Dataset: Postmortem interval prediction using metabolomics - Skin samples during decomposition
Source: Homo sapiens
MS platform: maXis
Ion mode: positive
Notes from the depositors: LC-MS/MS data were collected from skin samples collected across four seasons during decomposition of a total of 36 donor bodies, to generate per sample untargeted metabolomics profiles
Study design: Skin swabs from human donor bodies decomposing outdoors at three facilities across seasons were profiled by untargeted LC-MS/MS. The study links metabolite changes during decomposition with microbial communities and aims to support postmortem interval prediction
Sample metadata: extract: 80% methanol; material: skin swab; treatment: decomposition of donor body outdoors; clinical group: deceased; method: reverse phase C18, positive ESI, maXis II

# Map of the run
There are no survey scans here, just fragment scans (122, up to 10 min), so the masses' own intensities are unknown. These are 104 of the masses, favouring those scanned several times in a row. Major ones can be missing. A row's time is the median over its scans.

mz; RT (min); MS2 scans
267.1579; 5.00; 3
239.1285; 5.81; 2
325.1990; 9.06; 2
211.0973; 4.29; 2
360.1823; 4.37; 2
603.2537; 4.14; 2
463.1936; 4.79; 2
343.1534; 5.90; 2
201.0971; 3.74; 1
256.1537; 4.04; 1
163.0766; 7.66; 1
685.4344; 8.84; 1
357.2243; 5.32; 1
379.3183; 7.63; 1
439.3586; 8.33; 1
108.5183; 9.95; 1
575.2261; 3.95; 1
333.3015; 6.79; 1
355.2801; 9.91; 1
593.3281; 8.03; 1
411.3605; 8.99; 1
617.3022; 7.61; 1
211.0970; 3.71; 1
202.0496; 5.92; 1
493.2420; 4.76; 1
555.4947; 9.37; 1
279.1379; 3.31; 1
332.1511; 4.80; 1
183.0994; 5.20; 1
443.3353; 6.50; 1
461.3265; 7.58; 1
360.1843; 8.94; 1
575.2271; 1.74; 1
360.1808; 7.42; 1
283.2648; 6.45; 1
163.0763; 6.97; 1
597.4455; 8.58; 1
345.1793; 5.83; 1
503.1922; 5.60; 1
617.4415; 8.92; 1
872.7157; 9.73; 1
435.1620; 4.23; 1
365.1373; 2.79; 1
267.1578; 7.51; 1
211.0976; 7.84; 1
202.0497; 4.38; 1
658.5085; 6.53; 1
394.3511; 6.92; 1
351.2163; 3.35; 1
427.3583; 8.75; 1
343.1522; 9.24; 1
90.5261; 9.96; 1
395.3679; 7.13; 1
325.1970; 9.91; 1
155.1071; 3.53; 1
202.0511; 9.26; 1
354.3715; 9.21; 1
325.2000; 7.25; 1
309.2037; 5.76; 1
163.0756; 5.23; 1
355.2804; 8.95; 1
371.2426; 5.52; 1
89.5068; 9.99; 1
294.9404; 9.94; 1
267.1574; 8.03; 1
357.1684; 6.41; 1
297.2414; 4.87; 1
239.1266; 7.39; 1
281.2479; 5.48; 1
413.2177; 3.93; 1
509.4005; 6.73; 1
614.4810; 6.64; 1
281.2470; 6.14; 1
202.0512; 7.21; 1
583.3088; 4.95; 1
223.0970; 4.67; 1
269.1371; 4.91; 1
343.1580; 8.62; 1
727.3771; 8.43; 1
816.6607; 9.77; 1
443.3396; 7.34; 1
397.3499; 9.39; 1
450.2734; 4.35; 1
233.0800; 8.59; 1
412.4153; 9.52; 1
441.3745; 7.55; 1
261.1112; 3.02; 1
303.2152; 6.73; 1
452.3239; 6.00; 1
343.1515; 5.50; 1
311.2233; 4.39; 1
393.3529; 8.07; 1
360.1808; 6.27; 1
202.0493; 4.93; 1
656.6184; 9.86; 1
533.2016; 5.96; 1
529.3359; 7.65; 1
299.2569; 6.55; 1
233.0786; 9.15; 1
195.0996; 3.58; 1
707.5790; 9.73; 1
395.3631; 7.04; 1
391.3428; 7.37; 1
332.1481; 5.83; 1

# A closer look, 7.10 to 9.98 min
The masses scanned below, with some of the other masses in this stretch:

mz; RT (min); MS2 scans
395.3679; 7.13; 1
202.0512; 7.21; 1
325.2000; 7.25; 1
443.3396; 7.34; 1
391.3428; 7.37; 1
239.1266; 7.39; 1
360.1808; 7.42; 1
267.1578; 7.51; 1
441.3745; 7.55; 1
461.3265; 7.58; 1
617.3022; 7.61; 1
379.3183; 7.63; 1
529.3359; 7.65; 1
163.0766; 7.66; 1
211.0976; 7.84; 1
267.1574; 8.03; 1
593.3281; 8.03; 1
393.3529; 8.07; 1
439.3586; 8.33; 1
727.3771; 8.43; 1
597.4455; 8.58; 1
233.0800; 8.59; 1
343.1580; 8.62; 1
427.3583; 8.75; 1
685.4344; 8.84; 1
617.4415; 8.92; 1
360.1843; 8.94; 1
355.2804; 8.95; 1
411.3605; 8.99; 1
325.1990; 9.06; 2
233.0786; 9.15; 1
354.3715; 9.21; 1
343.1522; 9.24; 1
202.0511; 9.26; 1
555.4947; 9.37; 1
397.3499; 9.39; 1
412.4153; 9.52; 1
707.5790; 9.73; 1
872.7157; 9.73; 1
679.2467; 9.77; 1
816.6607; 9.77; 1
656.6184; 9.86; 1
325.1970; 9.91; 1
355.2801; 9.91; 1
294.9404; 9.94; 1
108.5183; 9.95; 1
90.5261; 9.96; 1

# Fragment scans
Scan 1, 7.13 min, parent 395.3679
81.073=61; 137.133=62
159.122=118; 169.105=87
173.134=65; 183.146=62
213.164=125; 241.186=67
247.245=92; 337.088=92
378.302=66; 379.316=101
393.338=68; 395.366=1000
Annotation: Ion formula probably C29H47+. A better scan would help confirm this.

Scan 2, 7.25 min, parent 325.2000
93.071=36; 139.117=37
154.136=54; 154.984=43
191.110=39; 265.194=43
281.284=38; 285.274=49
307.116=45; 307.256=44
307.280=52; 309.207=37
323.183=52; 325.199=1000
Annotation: Ion formula probably C16H30NaO5+. Another ion of the same compound would help confirm this.

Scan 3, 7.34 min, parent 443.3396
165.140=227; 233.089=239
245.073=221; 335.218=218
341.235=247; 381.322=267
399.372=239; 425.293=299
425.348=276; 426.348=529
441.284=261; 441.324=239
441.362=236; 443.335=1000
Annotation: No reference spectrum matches. No formula scored well. Fragments with one fitting formula: 165.140 C10H17N2+.

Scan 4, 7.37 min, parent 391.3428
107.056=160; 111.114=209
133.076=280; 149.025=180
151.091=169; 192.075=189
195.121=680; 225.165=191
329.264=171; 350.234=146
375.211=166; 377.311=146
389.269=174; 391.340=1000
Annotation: Ion formula probably C22H47O5+. A better scan would help confirm this. Much of the strong signal is not assigned to this ion.

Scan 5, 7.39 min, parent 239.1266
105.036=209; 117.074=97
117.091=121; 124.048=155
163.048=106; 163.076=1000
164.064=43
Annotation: Ion C13H19O4+, likely [M+H]+ of C13H18O4; structure open. Likely class: Benzene and substituted derivatives. A better scan would help confirm this.
Peak assignments:
117.091: C6H13O2+ (C7H6O2 lost)
163.076: C10H11O2+ (C3H8O2 lost)

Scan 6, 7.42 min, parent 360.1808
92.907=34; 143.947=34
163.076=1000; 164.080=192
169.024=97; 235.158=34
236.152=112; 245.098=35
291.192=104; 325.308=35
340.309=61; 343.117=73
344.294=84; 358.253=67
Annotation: [M+NH4]+ of C20H22O5; probably Di(propylene glycol) dibenzoate, CC(COCC(C)OC(=O)c1ccccc1)OC(=O)c1ccccc1 or a near isomer. Likely class: Benzene and substituted derivatives. A better scan would help confirm this.
Peak assignments:
163.076: C10H11O2+ (C10H15NO3 lost)
Structure candidates for C20H22O5 [M+NH4]+, most likely first:
Di(propylene glycol) dibenzoate, CC(COCC(C)OC(=O)c1ccccc1)OC(=O)c1ccccc1, p=46%
2-(2-benzoyloxypropoxy)propyl benzoate, CC(COC(=O)c1ccccc1)OCC(C)OC(=O)c1ccccc1, p=19%
2-(1-benzoyloxypropan-2-yloxy)propyl benzoate, CC(COC(=O)c1ccccc1)OC(C)COC(=O)c1ccccc1, p=9%
3-(3-benzoyloxypropoxy)propyl benzoate, O=C(OCCCOCCCOC(=O)c1ccccc1)c1ccccc1, p=8%
other, p=18%

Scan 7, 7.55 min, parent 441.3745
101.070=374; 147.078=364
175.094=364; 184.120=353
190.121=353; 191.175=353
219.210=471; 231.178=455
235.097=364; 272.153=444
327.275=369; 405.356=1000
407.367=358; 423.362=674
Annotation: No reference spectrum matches. No formula scored well. Neutral losses: H2O to 423.362, 2 H2O to 405.356. Fragments with one fitting formula: 101.070 C4H9N2O+.

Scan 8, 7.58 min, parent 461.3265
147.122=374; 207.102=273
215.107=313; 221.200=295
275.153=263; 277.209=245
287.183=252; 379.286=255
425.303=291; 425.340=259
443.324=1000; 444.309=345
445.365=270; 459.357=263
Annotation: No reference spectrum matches. No formula scored well. Neutral losses: 2 H2O to 425.303.

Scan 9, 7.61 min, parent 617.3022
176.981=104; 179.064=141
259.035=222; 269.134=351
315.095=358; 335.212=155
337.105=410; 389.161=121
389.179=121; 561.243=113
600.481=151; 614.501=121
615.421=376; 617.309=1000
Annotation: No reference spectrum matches. No formula scored well. Neutral losses: C4H8 to 561.243.

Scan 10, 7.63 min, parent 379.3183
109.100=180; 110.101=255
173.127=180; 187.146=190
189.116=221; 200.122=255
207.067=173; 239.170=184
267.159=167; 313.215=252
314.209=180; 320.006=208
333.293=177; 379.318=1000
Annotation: Ion formula probably C22H44NaO3+. Another ion of the same compound would help confirm this. Much of the strong signal is not assigned to this ion.

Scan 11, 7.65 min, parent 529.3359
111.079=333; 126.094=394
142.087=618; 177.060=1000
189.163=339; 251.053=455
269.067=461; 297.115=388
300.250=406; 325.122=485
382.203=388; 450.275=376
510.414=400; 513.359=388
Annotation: Ion formula probably C28H49O9+. A better scan would help confirm this. Much of the strong signal is not assigned to this ion.

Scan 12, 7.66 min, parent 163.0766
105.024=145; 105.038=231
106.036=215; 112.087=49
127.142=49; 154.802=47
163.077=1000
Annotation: Ion formula probably C10H11O2+. A better scan would help confirm this.

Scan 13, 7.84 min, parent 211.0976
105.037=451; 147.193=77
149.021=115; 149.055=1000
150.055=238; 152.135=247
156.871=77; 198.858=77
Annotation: Ion formula C11H15O4+; adduct and structure open. A better scan would help confirm this. Much of the strong signal is not assigned to this ion.

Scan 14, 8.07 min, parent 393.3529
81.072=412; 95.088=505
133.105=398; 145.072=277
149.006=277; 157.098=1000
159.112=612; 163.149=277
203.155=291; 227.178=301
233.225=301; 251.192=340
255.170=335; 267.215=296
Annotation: Ion formula probably C29H45+. A better scan would help confirm this. Much of the strong signal is not assigned to this ion.

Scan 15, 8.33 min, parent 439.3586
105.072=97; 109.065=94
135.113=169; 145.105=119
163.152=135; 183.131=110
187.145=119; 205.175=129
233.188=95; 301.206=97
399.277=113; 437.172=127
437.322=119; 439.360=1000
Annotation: Ion formula probably C30H47O2+. A better scan would help confirm this. Much of the strong signal is not assigned to this ion.

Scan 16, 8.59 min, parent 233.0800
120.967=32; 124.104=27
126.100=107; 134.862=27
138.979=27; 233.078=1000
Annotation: Ion formula probably C11H14NaO4+. A better scan would help confirm this.

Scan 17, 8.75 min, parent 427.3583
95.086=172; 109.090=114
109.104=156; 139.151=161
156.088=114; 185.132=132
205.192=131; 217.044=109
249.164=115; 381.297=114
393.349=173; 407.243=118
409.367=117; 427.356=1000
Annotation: Ion formula probably C29H47O2+. A better scan would help confirm this. Much of the strong signal is not assigned to this ion.

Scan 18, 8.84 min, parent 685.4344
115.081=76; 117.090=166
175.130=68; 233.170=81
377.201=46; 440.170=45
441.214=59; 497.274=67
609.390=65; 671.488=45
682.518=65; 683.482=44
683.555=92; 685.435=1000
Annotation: Ion formula C42H63NaO4P+; adduct and structure open. Another ion of the same compound would help confirm this.

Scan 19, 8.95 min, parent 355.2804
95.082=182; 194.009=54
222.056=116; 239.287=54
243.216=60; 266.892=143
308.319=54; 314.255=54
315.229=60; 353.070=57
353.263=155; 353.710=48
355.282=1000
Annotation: Ion formula probably C21H39O4+. A better scan would help confirm this.

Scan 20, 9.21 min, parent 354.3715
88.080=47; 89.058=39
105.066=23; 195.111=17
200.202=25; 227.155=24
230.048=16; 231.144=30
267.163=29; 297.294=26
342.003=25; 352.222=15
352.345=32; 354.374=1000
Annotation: Ion formula probably C23H48NO+. A better scan would help confirm this.

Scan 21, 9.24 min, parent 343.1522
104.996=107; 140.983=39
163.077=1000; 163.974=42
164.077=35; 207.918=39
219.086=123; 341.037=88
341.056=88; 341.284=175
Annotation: Likely Di(propylene glycol) dibenzoate, CC(COCC(C)OC(=O)c1ccccc1)OC(=O)c1ccccc1 (C20H22O5, [M+H]+).
Peak assignments:
163.077: C10H11O2+ (piece *CC(C)OC(=O)c1ccccc1)
Structure candidates for C20H22O5 [M+H]+, most likely first:
Di(propylene glycol) dibenzoate, CC(COCC(C)OC(=O)c1ccccc1)OC(=O)c1ccccc1, p=77%
other, p=23%

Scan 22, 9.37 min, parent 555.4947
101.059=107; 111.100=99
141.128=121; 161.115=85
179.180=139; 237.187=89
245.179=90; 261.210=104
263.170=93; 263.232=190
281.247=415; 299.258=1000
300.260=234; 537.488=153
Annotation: Ion formula probably C34H67O5+.
Peak assignments:
101.059: C5H9O2+
141.128: C9H17O+
179.180: C13H23+
237.187: C15H25O2+
281.247: C18H33O2+
299.258: C18H35O3+
537.488: C34H65O4+ (H2O lost)

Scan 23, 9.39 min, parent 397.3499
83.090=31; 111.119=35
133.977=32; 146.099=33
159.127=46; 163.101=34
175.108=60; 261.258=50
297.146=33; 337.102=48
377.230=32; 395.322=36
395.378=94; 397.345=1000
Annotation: Ion formula probably C28H45O+. A better scan would help confirm this.

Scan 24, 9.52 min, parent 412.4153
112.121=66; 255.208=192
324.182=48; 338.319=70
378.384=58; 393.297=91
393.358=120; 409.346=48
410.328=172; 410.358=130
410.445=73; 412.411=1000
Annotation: Ion formula probably C26H54NO2+. A better scan would help confirm this.

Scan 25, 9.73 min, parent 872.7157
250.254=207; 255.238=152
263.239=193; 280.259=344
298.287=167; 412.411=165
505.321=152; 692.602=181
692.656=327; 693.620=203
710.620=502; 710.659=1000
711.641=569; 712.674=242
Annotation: Ion formula probably C50H98NO10+.
Peak assignments:
250.254: C17H32N+
263.239: C18H31O+
412.411: C26H54NO2+
692.602: C39H82NO8+ (C11H16O2 lost)
692.656: C44H86NO4+ (C6H12O6 lost)
693.620: C47H81O3+

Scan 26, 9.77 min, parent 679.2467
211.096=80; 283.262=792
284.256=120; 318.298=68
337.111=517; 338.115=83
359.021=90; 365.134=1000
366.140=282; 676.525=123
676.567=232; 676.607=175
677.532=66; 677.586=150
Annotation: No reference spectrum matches. No formula scored well.

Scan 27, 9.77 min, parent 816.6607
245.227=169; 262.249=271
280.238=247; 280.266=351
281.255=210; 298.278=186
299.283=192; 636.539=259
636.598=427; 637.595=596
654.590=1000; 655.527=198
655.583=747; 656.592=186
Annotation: Ion formula probably C46H90NO10+. A better scan would help confirm this.
Peak assignments:
245.227: C18H29+
280.266: C18H34NO+
636.539: C35H74NO8+ (C11H16O2 lost)
636.598: C40H78NO4+ (C6H12O6 lost)
637.595: C44H77O2+
655.583: C40H79O6+ (C6H11NO4 lost)
656.592: C43H78NO3+

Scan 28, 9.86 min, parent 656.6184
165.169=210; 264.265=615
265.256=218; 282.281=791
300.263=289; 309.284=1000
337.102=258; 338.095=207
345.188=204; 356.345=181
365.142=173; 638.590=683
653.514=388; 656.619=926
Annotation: Ion formula probably C40H82NO5+.

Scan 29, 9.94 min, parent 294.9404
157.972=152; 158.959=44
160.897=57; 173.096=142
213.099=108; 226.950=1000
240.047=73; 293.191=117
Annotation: Likely salt cluster ion. A better scan would help confirm this.

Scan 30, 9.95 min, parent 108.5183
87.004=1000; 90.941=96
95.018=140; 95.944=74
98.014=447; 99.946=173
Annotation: Likely inorganic or metal-containing ion. A better scan would help confirm this.

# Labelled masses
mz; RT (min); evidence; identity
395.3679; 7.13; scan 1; tentatively C29H47+
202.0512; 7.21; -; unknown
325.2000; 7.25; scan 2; tentatively C16H30NaO5+
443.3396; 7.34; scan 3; unknown
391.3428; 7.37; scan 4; tentatively C22H47O5+ (the spectrum may be mixed)
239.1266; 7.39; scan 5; probably C13H18O4 [M+H]+
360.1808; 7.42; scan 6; likely Di(propylene glycol) dibenzoate or an isomer, C20H22O5 [M+NH4]+, usually a lab contaminant
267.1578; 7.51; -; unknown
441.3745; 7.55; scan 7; unknown
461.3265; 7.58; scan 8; unknown
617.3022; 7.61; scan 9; unknown
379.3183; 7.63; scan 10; tentatively C22H44NaO3+ (the spectrum may be mixed)
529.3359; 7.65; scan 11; tentatively C28H49O9+ (the spectrum may be mixed)
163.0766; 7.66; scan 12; tentatively C10H11O2+
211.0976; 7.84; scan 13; probably C11H15O4+ (the spectrum may be mixed)
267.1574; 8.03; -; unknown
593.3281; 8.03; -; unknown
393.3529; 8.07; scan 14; tentatively C29H45+ (the spectrum may be mixed)
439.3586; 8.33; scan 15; tentatively C30H47O2+ (the spectrum may be mixed)
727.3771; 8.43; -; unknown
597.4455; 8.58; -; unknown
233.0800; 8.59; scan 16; tentatively C11H14NaO4+
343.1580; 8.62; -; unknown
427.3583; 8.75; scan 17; tentatively C29H47O2+ (the spectrum may be mixed)
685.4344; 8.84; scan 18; probably C42H63NaO4P+
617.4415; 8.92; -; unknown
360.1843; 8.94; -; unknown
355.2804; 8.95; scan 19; tentatively C21H39O4+
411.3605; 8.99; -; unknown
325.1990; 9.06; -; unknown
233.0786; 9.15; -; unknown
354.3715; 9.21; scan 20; tentatively C23H48NO+
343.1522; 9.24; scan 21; likely Di(propylene glycol) dibenzoate, C20H22O5 [M+H]+, usually a lab contaminant
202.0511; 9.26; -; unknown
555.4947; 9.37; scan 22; tentatively C34H67O5+
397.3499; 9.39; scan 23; tentatively C28H45O+
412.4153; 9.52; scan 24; tentatively C26H54NO2+
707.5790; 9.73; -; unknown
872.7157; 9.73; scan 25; tentatively C50H98NO10+
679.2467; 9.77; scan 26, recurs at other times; unknown (perhaps background, or a peak's tail)
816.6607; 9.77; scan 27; tentatively C46H90NO10+
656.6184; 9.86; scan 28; tentatively C40H82NO5+
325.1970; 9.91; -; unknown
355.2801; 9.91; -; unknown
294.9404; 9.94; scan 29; probably a salt cluster ion
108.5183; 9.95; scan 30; probably an inorganic or metal-containing ion
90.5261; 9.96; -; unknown